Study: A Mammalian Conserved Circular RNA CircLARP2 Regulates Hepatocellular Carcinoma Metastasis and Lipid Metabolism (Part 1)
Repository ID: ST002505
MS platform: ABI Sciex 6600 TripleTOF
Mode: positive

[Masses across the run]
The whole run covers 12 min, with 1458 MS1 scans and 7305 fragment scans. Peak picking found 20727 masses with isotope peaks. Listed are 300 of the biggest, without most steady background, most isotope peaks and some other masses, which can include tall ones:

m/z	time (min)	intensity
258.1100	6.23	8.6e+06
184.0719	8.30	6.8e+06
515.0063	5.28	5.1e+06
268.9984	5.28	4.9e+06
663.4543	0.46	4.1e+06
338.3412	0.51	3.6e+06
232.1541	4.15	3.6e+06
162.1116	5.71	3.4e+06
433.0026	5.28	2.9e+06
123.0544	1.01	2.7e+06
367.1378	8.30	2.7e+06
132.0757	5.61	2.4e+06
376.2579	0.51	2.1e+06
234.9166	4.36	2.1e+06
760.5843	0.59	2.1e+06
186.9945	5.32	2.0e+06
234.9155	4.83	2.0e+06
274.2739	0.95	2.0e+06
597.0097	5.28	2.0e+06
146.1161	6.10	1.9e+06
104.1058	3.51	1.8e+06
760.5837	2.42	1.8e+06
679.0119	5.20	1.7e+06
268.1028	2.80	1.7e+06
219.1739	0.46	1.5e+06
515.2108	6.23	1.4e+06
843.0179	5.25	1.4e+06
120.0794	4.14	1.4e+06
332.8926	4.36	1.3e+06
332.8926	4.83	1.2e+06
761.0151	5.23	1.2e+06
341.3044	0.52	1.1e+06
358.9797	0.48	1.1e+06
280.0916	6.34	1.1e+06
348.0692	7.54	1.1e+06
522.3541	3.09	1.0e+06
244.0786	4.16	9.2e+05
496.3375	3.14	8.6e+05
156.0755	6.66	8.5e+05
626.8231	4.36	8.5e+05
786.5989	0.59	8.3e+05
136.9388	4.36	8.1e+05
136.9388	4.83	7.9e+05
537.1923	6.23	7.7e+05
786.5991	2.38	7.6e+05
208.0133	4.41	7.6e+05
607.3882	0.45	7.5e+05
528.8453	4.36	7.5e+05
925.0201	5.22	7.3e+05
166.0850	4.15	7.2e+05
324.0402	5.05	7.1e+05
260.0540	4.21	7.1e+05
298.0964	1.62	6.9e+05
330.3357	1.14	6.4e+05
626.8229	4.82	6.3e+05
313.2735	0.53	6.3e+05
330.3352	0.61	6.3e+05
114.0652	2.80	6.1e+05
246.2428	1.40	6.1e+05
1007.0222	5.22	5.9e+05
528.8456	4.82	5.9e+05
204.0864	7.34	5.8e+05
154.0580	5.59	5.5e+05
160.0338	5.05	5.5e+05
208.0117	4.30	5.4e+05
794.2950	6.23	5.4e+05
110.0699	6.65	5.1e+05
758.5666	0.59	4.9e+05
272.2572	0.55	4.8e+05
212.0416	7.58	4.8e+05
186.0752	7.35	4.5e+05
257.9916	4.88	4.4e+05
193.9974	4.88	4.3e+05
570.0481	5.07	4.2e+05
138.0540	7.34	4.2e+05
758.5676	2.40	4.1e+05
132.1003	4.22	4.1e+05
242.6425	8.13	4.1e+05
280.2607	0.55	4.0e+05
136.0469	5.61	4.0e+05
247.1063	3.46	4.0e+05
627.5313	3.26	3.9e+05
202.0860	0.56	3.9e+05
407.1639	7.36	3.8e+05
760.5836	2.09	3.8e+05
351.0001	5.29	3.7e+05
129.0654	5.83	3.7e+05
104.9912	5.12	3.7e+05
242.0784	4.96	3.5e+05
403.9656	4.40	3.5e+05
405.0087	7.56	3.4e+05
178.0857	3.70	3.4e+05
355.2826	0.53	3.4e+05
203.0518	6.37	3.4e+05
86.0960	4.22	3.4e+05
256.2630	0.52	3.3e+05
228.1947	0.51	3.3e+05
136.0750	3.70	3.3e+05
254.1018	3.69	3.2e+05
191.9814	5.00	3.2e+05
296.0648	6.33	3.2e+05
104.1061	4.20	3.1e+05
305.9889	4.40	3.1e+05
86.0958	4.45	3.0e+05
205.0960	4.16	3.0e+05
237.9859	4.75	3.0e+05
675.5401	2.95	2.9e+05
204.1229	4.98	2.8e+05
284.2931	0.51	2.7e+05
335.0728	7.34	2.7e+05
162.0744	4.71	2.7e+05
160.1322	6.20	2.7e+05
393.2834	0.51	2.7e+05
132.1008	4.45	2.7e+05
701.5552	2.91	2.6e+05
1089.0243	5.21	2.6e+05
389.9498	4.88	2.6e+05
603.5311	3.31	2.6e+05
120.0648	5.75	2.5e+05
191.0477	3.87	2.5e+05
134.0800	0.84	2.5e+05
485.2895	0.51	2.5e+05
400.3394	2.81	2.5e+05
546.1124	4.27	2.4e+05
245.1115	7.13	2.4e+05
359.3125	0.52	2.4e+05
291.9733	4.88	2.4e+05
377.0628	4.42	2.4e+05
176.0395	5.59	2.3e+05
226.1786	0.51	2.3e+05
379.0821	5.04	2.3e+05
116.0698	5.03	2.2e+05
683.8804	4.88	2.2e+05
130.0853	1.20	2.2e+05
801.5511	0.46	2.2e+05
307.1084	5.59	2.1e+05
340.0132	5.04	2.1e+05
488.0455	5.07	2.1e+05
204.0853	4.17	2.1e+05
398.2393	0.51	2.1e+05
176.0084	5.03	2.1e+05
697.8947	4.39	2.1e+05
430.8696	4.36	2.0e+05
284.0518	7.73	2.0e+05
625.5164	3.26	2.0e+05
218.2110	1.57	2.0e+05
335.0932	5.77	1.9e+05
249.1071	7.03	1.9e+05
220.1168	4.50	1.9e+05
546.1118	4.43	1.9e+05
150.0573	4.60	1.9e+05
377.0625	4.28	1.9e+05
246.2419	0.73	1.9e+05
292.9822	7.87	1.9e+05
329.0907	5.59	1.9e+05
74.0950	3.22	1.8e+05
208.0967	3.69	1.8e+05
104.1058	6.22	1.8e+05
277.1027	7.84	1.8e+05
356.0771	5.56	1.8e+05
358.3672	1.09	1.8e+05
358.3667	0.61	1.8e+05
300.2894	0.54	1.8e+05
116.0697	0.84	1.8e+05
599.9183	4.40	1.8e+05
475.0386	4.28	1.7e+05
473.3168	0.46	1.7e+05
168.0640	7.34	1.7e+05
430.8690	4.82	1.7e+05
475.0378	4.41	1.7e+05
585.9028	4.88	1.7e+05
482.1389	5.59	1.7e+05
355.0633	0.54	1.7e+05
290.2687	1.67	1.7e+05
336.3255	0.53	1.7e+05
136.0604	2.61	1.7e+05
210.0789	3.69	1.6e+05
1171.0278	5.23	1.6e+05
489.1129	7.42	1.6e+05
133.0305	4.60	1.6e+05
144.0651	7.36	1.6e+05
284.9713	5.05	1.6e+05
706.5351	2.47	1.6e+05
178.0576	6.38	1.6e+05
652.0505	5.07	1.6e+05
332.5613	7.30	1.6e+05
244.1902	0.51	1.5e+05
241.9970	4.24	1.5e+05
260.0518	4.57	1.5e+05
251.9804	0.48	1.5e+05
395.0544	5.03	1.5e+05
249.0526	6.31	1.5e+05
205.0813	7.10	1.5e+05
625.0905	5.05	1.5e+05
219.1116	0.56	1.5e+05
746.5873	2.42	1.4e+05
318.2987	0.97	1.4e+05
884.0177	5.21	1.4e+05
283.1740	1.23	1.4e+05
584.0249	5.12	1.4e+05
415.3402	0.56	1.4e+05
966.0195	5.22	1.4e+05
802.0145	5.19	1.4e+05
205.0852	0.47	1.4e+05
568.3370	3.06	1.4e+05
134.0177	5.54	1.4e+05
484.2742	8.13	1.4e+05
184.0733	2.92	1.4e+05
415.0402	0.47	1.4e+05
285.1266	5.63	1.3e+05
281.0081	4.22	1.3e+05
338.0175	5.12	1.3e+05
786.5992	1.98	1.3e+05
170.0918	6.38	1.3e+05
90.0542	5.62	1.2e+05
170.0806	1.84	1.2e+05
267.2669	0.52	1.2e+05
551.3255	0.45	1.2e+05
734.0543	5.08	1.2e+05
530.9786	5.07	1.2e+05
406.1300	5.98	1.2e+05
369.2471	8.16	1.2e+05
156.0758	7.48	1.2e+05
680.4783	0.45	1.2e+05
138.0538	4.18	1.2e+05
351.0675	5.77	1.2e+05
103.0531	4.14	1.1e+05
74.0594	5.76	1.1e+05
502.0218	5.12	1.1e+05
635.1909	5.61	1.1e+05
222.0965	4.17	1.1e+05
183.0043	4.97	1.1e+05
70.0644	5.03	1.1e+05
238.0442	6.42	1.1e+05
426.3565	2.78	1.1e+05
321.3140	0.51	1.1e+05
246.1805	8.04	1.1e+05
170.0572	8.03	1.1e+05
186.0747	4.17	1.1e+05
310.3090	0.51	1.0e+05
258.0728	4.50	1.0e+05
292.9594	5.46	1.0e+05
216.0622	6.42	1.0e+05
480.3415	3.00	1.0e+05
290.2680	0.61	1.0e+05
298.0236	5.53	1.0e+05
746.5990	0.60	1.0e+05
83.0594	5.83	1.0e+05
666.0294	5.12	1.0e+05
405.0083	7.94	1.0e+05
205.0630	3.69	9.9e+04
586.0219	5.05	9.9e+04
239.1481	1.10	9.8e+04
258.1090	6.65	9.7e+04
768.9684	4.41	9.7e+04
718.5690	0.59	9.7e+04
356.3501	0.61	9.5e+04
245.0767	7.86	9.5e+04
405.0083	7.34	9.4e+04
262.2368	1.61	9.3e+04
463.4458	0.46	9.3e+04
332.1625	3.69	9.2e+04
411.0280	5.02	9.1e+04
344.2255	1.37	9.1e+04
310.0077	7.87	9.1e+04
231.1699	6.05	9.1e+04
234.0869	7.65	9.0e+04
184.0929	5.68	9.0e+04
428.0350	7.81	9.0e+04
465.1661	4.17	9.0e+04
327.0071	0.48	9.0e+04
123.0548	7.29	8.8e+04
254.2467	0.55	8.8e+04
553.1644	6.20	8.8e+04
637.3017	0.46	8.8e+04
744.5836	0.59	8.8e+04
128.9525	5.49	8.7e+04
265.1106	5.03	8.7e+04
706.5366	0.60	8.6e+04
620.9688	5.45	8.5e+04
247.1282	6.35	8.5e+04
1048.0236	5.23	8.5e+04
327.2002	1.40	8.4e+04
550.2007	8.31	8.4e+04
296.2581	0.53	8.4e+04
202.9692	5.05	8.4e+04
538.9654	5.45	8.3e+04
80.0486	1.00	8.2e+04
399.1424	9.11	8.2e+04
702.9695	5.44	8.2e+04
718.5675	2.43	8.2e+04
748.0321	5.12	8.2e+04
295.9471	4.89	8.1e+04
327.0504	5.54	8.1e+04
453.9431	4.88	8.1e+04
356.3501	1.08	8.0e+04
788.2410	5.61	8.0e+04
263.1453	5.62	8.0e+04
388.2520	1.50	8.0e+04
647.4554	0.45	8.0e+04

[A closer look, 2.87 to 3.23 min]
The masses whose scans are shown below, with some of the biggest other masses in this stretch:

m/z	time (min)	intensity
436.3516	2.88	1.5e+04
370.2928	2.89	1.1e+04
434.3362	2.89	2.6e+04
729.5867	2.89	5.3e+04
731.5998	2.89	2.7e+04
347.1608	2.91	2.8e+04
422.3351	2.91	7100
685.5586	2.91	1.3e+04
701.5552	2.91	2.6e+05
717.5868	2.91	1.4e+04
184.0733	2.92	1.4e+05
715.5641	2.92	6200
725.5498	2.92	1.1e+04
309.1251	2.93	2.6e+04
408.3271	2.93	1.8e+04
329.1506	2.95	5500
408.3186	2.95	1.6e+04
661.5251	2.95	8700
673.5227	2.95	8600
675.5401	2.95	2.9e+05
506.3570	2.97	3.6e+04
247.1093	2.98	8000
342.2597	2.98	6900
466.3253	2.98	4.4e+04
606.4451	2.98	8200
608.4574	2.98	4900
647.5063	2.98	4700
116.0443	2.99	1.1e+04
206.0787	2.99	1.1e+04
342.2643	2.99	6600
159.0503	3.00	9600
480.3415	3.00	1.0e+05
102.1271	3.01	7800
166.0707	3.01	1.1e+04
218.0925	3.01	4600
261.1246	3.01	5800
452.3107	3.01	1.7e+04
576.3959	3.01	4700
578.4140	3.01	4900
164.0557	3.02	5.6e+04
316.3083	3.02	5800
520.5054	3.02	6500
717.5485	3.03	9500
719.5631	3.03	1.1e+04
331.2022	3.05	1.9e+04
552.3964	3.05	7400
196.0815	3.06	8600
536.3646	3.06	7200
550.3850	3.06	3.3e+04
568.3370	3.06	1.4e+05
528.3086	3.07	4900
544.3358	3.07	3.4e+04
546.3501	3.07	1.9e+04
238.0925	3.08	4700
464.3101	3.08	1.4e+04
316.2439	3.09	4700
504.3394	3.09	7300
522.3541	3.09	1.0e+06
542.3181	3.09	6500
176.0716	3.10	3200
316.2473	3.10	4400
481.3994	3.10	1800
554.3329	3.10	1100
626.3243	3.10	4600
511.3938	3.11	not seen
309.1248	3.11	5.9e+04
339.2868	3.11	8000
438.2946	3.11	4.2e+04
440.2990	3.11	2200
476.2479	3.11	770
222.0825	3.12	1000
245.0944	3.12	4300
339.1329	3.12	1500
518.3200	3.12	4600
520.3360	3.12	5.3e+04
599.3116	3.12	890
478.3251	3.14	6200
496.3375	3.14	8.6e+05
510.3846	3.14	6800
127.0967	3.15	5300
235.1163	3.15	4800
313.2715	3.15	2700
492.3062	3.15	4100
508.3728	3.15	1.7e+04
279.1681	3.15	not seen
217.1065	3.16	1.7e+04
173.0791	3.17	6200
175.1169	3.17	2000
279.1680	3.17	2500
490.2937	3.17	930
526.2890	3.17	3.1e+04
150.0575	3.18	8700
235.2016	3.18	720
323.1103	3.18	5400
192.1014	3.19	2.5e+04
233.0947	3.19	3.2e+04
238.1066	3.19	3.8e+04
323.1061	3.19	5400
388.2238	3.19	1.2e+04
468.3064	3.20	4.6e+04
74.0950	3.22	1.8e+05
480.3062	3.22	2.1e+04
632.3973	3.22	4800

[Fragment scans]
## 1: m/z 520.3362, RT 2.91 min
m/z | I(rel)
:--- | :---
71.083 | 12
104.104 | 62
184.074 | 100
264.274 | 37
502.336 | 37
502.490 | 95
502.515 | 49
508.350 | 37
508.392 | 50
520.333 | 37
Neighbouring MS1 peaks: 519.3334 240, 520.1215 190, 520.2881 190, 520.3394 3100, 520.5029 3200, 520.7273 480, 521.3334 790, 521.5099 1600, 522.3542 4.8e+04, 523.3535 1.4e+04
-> Tentatively the lipid LPC 18:2 (C26H50NO7P, [M+H]+). Some main peaks are unassigned, so the spectrum may be mixed. The spectrum may be mixed.

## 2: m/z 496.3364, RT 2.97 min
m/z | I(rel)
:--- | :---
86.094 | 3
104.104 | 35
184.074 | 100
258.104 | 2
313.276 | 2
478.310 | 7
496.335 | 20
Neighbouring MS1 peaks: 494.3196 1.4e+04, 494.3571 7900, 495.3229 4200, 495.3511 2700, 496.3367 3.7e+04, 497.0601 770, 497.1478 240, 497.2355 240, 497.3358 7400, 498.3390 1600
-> [M]+ of LPC 16:0, C24H51NO7P; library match, given at the level the spectrum supports.

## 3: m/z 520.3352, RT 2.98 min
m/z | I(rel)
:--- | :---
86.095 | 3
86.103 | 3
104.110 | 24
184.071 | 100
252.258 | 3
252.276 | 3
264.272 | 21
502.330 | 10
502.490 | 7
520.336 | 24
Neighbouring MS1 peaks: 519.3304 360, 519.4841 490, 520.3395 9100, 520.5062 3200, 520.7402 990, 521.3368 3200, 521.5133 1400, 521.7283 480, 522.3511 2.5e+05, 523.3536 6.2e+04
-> Tentative composition C26H51NO7P+. This scan alone may not settle the call.

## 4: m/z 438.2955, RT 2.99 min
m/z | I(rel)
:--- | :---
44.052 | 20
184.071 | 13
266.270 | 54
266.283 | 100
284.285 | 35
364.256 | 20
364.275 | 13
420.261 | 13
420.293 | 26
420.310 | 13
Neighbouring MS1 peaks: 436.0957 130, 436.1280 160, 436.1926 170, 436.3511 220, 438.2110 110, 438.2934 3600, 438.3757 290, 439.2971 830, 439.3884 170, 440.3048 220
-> Tentative composition C21H45NO6P+.

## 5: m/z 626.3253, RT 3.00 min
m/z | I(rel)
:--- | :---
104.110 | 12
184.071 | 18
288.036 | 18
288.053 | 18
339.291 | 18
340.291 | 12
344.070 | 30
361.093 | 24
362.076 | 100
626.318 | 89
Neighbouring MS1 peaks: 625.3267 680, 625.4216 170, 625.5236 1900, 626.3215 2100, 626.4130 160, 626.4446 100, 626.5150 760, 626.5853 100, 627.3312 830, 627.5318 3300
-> Likely formula C13H24N2O4S ([2M+NH4]+, ion C26H52N5O8S2+). Another ion of the same compound would help confirm this. Confidence 0.92.
Peak formulas, by exact mass:
626.318: precursor
362.076: C8H20N5O7S2+
361.093: C15H21O8S+
339.291: C21H39O3+
184.071: C7H10N3O3+

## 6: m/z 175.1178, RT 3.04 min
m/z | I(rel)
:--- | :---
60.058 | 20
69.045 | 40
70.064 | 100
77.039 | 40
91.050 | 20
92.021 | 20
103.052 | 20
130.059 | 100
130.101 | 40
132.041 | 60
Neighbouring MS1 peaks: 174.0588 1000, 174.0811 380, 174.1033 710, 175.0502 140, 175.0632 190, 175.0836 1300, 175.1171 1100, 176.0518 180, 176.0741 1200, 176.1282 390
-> Neutral losses: C2H7N to 130.059. Fragments with one fitting formula: 70.064 C4H8N+, 69.045 C3H5N2+. Often a marker: 70.064 (proline immonium); isomers are possible. The spectrum may be mixed.

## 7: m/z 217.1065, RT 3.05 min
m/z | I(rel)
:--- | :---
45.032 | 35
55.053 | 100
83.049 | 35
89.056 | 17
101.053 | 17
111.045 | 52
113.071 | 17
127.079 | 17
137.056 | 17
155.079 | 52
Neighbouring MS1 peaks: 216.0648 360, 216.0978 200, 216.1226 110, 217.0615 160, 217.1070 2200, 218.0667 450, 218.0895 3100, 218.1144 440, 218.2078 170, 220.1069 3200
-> Tentative composition C10H17O5+.

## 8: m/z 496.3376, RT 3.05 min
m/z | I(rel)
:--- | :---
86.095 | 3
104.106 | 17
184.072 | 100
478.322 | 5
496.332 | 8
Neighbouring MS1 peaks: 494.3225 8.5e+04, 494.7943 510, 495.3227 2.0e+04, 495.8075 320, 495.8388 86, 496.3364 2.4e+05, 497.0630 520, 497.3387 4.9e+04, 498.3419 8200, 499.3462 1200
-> lysophosphatidylcholine; LPC 16:0; C24H50NO7P; [M+H]+. The spectrum gives chain length, not branching or attachment site.
Peak formulas, by exact mass:
184.072: C5H15NO4P+
104.106: C5H14NO+

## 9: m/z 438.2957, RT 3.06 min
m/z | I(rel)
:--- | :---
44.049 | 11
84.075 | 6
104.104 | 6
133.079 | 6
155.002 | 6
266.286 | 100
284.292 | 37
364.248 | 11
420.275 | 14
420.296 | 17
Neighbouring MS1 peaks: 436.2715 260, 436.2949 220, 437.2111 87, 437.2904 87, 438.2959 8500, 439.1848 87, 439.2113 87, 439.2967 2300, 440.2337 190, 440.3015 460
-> Composition C21H45NO6P+; not identified further. Confidence 0.99.
Peak formulas, by exact mass:
284.292: C18H38NO+ (loss of C3H7O5P)
266.286: C18H36N+ (loss of C3H9O6P)
44.049: C2H6N+

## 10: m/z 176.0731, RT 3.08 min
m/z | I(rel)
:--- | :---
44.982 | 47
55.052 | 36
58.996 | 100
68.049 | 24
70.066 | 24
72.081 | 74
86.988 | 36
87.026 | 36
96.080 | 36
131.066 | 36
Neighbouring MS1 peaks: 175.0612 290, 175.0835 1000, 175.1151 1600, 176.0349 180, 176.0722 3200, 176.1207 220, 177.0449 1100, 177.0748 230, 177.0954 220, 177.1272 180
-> Tentative composition C7H14NO2S+. This scan alone may not settle the call. Confidence 0.76.
Peak formulas, by exact mass:
96.080: C6H10N+ (loss of CH4O2S)
87.026: C4H7S+ (loss of C3H7NO2)
72.081: C4H10N+ (loss of C3H4O2S)
70.066: C4H8N+ (loss of C3H6O2S)
68.049: C4H6N+ (loss of C3H8O2S)
58.996: C2H3S+ (loss of C5H11NO2)

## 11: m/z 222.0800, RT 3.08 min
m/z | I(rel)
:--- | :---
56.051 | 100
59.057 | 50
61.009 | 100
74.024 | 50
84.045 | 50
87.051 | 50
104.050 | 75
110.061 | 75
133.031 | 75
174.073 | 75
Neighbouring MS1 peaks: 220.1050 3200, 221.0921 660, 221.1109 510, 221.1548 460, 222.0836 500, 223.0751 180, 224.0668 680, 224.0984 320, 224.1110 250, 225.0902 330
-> Fragments with one fitting formula: 104.050 C7H6N+, 84.045 C4H6NO+, 74.024 C2H4NO2+. Often a marker: 84.045 (glutamate or glutamine fragment); isomers are possible.

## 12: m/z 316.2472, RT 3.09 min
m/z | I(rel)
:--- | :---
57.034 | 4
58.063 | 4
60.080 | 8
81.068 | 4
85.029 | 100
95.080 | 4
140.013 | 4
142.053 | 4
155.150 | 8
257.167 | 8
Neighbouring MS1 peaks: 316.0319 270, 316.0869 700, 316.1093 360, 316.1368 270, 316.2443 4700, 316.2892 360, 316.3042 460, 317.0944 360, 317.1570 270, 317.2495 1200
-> Composition C17H34NO4+; not identified further. Confidence 0.98. Likely class: Fatty Acyls. This scan alone may not settle the call.
Peak formulas, by exact mass:
85.029: C4H5O2+
81.068: C6H9+
60.080: C3H10N+
57.034: C3H5O+

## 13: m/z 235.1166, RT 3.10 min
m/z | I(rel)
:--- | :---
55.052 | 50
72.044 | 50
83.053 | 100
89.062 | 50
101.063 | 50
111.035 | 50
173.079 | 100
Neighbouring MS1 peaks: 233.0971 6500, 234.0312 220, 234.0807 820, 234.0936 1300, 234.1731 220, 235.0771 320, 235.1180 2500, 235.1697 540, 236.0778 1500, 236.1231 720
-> Composition C10H19O6+; not identified further. This scan alone may not settle the call. Some main peaks are unassigned, so the spectrum may be mixed.

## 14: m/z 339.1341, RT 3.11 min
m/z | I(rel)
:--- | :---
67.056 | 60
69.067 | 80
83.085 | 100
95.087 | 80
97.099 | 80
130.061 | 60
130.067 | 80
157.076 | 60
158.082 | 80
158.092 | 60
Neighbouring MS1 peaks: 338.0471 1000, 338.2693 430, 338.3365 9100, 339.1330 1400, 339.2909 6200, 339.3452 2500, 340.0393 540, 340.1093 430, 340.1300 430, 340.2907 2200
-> Fragments with one fitting formula: 95.087 C7H11+, 83.085 C6H11+. The spectrum may be mixed.

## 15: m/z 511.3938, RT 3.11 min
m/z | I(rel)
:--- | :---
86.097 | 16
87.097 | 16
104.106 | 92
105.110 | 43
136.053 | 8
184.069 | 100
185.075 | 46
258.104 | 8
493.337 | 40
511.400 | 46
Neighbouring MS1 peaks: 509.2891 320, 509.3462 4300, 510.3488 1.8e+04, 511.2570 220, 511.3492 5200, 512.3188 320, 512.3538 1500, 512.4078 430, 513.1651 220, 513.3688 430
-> Fragments with one fitting formula: 104.106 C5H14NO+, 86.097 C5H12N+. Often a marker: 104.106 (choline), 86.097 (leucine or isoleucine immonium); isomers are possible.

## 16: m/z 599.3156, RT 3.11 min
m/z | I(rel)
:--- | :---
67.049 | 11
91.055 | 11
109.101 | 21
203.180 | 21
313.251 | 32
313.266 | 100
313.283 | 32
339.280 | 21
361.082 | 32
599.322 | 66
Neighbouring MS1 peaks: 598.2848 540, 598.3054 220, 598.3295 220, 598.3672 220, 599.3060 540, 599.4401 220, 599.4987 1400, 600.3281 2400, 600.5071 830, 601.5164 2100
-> Fragments with one fitting formula: 109.101 C8H13+, 91.055 C7H7+.

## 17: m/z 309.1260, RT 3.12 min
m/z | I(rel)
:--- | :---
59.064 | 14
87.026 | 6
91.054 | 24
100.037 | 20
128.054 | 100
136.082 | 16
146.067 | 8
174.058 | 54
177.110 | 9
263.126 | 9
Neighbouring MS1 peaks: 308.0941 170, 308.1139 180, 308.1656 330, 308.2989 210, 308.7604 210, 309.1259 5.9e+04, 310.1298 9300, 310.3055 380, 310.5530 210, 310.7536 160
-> Likely benzylpenilloic acid, CC1(C)SC(CNC(=O)Cc2ccccc2)NC1C(=O)O (C15H20N2O3S, [M+H]+). Confidence 0.75.
Possible structures for C15H20N2O3S [M+H]+ (probability):
benzylpenilloic acid, CC1(C)SC(CNC(=O)Cc2ccccc2)NC1C(=O)O (75%)
something else (25%)
Peak formulas, by exact mass:
174.058: C7H12NO2S+ (*CC1NC(C(=O)O)C(C)(C)S1)
128.054: C6H10NS+ (loss of C9H11NO3)
91.054: C7H7+ benzyl/tropylium
87.026: C4H7S+

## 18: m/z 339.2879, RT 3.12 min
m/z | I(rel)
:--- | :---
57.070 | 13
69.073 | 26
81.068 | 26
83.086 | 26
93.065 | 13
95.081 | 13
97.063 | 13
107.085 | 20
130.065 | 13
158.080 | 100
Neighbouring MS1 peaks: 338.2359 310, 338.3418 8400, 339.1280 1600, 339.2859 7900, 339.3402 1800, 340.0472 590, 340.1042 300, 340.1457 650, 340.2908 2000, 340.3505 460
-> Tentative composition C21H39O3+. Possibly formed in the source. Some main peaks are unassigned, so the spectrum may be mixed.

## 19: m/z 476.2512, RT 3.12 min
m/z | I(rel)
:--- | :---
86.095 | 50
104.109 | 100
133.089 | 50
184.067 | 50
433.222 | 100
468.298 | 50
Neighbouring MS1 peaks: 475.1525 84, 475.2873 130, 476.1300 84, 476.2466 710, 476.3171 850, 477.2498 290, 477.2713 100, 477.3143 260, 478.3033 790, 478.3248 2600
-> Composition C21H44KNO6P+; not identified further. Another ion of the same compound would help confirm this. The spectrum may be mixed.

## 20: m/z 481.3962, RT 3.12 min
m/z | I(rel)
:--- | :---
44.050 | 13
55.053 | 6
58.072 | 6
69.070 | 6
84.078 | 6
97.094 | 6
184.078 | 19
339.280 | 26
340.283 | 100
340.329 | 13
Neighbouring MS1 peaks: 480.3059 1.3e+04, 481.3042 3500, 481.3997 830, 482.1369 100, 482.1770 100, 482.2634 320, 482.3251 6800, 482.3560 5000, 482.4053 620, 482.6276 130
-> Fragments with one fitting formula: 69.070 C5H9+, 55.053 C4H7+, 44.050 C2H6N+. The spectrum may be mixed.

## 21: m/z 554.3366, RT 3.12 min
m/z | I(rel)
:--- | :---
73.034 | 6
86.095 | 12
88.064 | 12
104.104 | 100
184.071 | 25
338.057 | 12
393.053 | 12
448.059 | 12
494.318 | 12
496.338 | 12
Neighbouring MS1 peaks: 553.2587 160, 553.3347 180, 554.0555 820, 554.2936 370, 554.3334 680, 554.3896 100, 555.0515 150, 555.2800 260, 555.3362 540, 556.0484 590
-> Fragments with one fitting formula: 86.095 C5H12N+. The spectrum may be mixed.

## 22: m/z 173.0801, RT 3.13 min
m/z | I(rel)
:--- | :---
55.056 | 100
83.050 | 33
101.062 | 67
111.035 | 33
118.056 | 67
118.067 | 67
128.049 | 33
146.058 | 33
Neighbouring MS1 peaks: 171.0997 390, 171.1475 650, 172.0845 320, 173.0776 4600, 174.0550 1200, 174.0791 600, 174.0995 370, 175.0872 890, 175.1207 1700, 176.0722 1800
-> Composition C8H13O4+; not identified further. This scan alone may not settle the call. Some main peaks are unassigned, so the spectrum may be mixed.

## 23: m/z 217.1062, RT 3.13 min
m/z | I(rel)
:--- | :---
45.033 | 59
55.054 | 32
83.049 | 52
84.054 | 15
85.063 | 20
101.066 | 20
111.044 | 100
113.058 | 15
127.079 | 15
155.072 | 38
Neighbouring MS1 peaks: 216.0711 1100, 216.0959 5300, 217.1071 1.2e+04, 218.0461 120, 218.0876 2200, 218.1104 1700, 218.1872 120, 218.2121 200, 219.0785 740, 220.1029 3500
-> Likely Lactone G (AA-DEG), O=C1CCCCC(=O)OCCOCCO1 (C10H16O5, [M+H]+). Confidence 0.71.
Possible structures for C10H16O5 [M+H]+ (probability):
Lactone G (AA-DEG), O=C1CCCCC(=O)OCCOCCO1 (71%)
something else (29%)
Peak formulas, by exact mass:
113.058: C6H9O2+ (loss of C4H8O3)
111.044: C6H7O2+ (loss of C4H10O3)
83.049: C5H7O+ (loss of C5H10O4)
55.054: C4H7+ (loss of C6H10O5)
45.033: C2H5O+ (loss of C8H12O4)

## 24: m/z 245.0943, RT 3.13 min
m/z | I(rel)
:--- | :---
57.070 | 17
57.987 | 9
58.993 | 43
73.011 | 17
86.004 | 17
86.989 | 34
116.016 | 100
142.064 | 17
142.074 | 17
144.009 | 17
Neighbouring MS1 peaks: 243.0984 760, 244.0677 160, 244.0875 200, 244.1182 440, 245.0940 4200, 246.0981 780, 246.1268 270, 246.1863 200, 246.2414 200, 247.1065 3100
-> Tentative composition C10H17N2O3S+. Confidence 0.59.
Possible structures for C10H16N2O3S [M+H]+ (probability):
CCC(C)C1=NC(C(=O)NCC(=O)O)CS1 (in silico) (11%)
something else (89%)
Peak formulas, by exact mass:
142.064: C10H8N+
116.016: C4H6NOS+ (loss of C6H11NO2)
86.989: C3H3OS+ (loss of C7H14N2O2)
73.011: C3H5S+ (loss of C7H12N2O3)
57.070: C4H9+ (loss of C6H8N2O3S)

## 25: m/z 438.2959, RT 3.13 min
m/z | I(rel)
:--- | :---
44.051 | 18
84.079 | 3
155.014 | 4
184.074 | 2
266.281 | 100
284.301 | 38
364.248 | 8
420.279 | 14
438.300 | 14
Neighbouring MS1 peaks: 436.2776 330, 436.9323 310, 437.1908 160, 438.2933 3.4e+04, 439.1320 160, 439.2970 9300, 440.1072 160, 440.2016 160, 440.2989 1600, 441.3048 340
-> Likely formula C21H44NO6P ([M+H]+, ion C21H45NO6P+).

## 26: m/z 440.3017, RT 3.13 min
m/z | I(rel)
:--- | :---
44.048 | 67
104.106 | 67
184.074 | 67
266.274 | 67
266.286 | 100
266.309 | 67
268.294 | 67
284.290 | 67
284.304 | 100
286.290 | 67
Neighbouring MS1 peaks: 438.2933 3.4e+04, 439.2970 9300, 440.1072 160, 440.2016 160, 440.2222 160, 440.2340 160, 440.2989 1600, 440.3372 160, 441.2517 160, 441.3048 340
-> Tentative composition C21H45NO6P+. What was isolated is the M+2 isotope of that ion.

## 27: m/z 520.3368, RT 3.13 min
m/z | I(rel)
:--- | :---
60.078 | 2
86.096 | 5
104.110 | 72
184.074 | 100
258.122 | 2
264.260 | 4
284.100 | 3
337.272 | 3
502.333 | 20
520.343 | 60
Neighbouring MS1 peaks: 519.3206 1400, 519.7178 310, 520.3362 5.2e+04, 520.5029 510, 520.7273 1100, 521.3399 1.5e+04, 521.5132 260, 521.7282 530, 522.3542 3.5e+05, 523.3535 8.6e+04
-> [M+H]+ of LPC 18:2, C26H50NO7P; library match, given at the level the spectrum supports. The chain is known only by its carbons and double bonds.
Peak formulas, by exact mass:
520.343: precursor
502.333: C26H49NO6P+ (loss of H2O)
337.272: C21H37O3+ (loss of C5H14NO4P)
86.096: C5H12N+

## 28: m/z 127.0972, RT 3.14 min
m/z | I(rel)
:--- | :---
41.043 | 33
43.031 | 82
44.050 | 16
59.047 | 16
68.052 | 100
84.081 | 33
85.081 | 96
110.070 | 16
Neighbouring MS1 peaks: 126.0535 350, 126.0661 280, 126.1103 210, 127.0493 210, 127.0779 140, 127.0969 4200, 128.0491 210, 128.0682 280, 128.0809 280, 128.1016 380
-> Composition C5H11N4+; not identified further. This scan alone may not settle the call. Some main peaks are unassigned, so the spectrum may be mixed.

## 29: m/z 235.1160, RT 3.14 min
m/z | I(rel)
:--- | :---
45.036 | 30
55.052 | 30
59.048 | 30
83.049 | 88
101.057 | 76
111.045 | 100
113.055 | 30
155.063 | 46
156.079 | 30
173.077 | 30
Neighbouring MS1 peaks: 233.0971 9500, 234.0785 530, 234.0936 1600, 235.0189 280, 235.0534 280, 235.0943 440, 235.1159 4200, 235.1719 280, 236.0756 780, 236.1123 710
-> Likely formula C10H18O6 ([M+H]+, ion C10H19O6+). Some main peaks are unassigned, so the spectrum may be mixed.

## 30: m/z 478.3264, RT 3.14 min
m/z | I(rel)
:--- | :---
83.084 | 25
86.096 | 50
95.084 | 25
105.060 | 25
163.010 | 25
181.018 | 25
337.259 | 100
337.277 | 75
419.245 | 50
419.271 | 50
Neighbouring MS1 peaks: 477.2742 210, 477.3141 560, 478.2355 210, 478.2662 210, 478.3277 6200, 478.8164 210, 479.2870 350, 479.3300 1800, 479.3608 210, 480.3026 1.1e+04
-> Composition C24H49NO6P+; not identified further. This scan alone may not settle the call.

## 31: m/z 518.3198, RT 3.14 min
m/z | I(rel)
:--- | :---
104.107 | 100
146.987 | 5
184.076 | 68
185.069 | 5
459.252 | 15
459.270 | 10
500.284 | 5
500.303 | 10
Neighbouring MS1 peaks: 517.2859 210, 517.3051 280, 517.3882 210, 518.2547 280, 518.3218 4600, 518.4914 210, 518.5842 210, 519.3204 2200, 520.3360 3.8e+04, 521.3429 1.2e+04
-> Elutes with scan 8, and together they fit one molecule, C24H50NO7P, as [M+H]+ there and [M+Na]+ here. Going by this scan only: Tentatively the lipid LPC 18:3 (C26H48NO7P, [M+H]+). This scan alone may not settle the call. Confidence 0.63.
Peak formulas, by exact mass:
459.252: C23H40O7P+ (loss of C3H9N)
184.076: C12H10NO+
104.107: C5H14NO+

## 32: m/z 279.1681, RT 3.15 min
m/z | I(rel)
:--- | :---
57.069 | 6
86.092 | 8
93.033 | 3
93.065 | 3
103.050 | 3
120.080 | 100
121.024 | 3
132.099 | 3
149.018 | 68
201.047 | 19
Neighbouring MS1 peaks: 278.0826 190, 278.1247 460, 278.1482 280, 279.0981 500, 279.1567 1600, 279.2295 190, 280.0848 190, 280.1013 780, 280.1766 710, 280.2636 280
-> Likely formula C15H22N2O3 ([M+H]+, ion C15H23N2O3+). This scan alone may not settle the call. Confidence 0.92.
Peak formulas, by exact mass:
120.080: C8H10N+ (loss of C7H13NO3)
57.069: C4H9+

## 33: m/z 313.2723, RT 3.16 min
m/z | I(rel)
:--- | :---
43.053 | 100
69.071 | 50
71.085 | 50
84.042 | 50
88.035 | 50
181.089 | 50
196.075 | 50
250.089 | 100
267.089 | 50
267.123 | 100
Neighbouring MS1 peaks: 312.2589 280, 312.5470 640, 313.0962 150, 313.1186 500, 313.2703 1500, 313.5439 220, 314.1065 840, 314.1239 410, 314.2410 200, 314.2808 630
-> Tentative composition C19H37O3+. This scan alone may not settle the call. Some main peaks are unassigned, so the spectrum may be mixed. The spectrum may be mixed.

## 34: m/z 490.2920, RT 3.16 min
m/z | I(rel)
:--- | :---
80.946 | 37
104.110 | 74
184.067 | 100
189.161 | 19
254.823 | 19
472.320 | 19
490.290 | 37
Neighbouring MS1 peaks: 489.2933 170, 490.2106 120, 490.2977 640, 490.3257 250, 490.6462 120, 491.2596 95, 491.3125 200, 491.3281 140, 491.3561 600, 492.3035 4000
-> Composition C22H46NNaO7P+; not identified further. Another ion of the same compound would help confirm this. Some main peaks are unassigned, so the spectrum may be mixed.

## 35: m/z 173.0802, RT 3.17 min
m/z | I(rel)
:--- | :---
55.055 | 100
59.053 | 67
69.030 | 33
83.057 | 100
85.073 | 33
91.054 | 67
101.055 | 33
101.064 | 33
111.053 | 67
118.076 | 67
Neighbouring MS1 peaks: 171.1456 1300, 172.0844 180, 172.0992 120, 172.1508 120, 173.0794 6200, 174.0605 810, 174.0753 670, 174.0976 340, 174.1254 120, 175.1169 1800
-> Tentative composition C8H13O4+. Some main peaks are unassigned, so the spectrum may be mixed.

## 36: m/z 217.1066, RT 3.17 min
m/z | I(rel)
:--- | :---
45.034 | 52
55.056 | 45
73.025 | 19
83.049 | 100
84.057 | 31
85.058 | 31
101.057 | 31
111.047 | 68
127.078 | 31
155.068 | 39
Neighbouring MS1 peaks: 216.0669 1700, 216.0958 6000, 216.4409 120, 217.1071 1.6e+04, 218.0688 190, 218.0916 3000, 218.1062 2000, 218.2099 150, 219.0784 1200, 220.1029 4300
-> Tentative composition C10H17O5+. Some main peaks are unassigned, so the spectrum may be mixed.

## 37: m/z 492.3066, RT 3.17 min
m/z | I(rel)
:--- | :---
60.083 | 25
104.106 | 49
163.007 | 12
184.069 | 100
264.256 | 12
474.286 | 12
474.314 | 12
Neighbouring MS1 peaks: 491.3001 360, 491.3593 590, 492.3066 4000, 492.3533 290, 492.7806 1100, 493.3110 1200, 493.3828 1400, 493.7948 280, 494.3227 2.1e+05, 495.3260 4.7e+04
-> Composition C24H47NO7P+; not identified further. This scan alone may not settle the call. Some main peaks are unassigned, so the spectrum may be mixed.

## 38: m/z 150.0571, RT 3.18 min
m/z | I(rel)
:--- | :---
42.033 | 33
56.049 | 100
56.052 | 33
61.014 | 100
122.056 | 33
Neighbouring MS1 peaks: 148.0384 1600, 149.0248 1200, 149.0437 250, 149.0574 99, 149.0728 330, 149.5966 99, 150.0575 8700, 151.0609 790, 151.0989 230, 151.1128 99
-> Likely Methionine, CSCCC(N)C(=O)O (C5H11NO2S, [M+H]+).

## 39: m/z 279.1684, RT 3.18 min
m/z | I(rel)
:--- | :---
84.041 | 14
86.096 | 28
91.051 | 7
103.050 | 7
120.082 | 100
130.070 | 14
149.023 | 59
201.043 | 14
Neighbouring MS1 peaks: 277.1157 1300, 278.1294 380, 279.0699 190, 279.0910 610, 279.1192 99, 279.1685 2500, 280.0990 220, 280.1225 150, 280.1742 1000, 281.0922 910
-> Fragments with one fitting formula: 86.096 C5H12N+. Often a marker: 86.096 (leucine or isoleucine immonium); isomers are possible.

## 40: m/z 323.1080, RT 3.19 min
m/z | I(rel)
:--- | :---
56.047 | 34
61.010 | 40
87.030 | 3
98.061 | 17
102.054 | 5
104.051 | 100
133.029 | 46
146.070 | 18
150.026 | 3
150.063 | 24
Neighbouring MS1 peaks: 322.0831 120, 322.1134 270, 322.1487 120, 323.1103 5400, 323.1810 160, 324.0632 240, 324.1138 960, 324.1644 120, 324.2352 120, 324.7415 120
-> Likely CSCCC(NC(=O)C(CCSC)NC(C)=O)C(=O)O or a close isomer (C12H22N2O4S2, [M+H]+). Confidence 0.75. Likely class: Carboxylic acids and derivatives.
Peak formulas, by exact mass:
133.029: C8H5O2+
104.051: C4H10NS+
102.054: C4H8NO2+
98.061: C5H8NO+
61.010: C2H5S+

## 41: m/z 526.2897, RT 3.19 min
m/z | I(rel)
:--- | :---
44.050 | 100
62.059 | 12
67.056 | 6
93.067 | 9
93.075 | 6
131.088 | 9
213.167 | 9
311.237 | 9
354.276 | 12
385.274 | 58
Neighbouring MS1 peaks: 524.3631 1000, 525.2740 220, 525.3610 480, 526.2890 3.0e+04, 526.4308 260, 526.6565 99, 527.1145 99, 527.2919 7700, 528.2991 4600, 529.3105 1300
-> Level 3: LPE 22:6 | C27H44NO7P | [M+H]+.
Peak formulas, by exact mass:
385.274: C25H37O3+ (loss of C2H8NO4P)
311.237: C22H31O+
62.059: C2H8NO+
44.050: C2H6N+

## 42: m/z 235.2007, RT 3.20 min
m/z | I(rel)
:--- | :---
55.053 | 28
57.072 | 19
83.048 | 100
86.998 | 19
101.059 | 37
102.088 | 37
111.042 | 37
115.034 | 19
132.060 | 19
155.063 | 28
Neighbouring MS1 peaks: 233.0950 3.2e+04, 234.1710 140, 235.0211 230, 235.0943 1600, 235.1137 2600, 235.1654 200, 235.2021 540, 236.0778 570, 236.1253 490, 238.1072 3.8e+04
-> Fragments with one fitting formula: 55.053 C4H7+. The spectrum may be mixed.

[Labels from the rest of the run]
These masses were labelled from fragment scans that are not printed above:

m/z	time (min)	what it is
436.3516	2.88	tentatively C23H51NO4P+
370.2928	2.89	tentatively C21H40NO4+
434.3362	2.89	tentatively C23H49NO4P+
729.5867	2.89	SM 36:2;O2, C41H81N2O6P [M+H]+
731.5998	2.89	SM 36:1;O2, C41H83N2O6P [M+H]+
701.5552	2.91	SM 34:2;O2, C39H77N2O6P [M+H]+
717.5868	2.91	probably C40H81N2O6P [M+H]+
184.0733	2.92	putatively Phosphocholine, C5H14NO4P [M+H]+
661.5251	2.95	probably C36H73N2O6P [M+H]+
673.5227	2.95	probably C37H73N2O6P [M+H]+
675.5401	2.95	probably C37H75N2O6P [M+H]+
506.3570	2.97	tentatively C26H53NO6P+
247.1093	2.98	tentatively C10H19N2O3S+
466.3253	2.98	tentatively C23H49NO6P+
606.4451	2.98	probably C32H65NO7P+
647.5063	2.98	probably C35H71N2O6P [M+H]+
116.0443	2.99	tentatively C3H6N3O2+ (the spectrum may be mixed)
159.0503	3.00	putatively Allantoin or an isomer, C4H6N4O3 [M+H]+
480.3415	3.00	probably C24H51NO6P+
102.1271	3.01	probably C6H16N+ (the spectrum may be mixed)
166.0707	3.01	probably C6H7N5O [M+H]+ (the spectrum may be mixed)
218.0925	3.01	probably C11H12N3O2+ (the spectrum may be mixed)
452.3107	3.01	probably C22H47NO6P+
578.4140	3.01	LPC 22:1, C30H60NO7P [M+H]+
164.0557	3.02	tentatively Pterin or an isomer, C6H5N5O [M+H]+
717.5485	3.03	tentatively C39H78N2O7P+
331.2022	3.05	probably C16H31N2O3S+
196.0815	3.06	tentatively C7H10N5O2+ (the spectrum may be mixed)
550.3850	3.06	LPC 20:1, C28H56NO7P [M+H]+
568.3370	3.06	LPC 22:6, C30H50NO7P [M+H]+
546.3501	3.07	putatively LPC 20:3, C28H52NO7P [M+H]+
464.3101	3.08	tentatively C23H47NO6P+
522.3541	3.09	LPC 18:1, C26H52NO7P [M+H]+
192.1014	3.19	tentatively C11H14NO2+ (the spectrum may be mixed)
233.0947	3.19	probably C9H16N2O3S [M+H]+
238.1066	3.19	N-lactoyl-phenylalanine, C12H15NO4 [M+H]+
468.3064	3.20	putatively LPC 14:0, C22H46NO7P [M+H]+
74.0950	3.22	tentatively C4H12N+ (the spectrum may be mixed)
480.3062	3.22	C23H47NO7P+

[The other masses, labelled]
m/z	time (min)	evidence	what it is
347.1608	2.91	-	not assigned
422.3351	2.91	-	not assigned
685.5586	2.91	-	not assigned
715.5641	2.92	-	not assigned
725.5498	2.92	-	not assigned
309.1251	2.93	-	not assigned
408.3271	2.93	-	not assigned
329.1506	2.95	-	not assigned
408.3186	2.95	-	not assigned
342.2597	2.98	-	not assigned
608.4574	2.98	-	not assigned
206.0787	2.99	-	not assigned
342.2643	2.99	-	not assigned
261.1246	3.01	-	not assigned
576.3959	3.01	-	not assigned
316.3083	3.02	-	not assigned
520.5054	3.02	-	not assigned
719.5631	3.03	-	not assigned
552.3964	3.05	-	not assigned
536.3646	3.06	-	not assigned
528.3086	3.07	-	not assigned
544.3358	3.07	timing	probably [M+Na]+ of the molecule that gives 522.3541 (LPC 18:1)
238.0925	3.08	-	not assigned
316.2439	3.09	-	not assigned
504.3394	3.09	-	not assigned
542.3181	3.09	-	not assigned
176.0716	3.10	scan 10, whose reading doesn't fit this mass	not assigned
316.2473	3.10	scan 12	probably C17H34NO4+
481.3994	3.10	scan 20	not assigned
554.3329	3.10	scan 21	not assigned
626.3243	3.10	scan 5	probably C13H24N2O4S [2M+NH4]+
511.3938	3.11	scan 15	not assigned
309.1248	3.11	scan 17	likely benzylpenilloic acid, C15H20N2O3S [M+H]+
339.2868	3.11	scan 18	tentatively C21H39O3+ (the spectrum may be mixed)
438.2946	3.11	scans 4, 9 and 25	probably C21H44NO6P [M+H]+
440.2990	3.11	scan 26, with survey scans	probably an isotope peak of 438.2946
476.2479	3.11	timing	probably [M+K]+ of the molecule that gives 438.2946 (C21H44NO6P)
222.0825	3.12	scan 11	not assigned
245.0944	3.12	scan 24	tentatively C10H17N2O3S+
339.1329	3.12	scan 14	not assigned
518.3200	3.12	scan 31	tentatively LPC 18:3, C26H48NO7P [M+H]+
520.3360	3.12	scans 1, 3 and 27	putatively LPC 18:2, C26H50NO7P [M+H]+
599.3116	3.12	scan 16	not assigned
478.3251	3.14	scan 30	probably C24H49NO6P+
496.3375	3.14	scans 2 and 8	putatively LPC 16:0, C24H51NO7P [M]+
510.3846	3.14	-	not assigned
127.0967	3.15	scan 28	probably C5H11N4+ (the spectrum may be mixed)
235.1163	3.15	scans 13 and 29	probably C10H18O6 [M+H]+ (the spectrum may be mixed)
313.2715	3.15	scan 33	tentatively C19H37O3+ (the spectrum may be mixed)
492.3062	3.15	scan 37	probably C24H47NO7P+ (the spectrum may be mixed)
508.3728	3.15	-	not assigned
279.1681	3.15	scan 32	probably C15H22N2O3 [M+H]+ (not in the survey scan, so doubtful)
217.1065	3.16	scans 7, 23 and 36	likely Lactone G (AA-DEG), C10H16O5 [M+H]+, usually a lab contaminant
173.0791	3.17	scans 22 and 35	probably C8H13O4+ (the spectrum may be mixed)
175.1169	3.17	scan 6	not assigned
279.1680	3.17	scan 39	not assigned
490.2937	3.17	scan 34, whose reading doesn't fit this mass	not assigned
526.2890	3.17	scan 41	LPE 22:6, C27H44NO7P [M+H]+
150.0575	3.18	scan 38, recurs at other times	likely Methionine, C5H11NO2S [M+H]+ (perhaps background, or a peak's tail)
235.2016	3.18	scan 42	not assigned
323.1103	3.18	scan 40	likely CSCCC(NC(=O)C(CCSC)NC(C)=O)C(=O)O or an isomer, C12H22N2O4S2 [M+H]+
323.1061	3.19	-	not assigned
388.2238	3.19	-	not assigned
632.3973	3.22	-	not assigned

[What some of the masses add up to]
- At 3.09 min, 2 masses probably come from one molecule, LPC 18:1 (C26H52NO7P): 522.3541 [M+H]+ and 544.3358 [M+Na]+.
- At 3.11 min, 2 masses probably come from one molecule, C21H44NO6P: 438.2946 [M+H]+ and 476.2479 [M+K]+.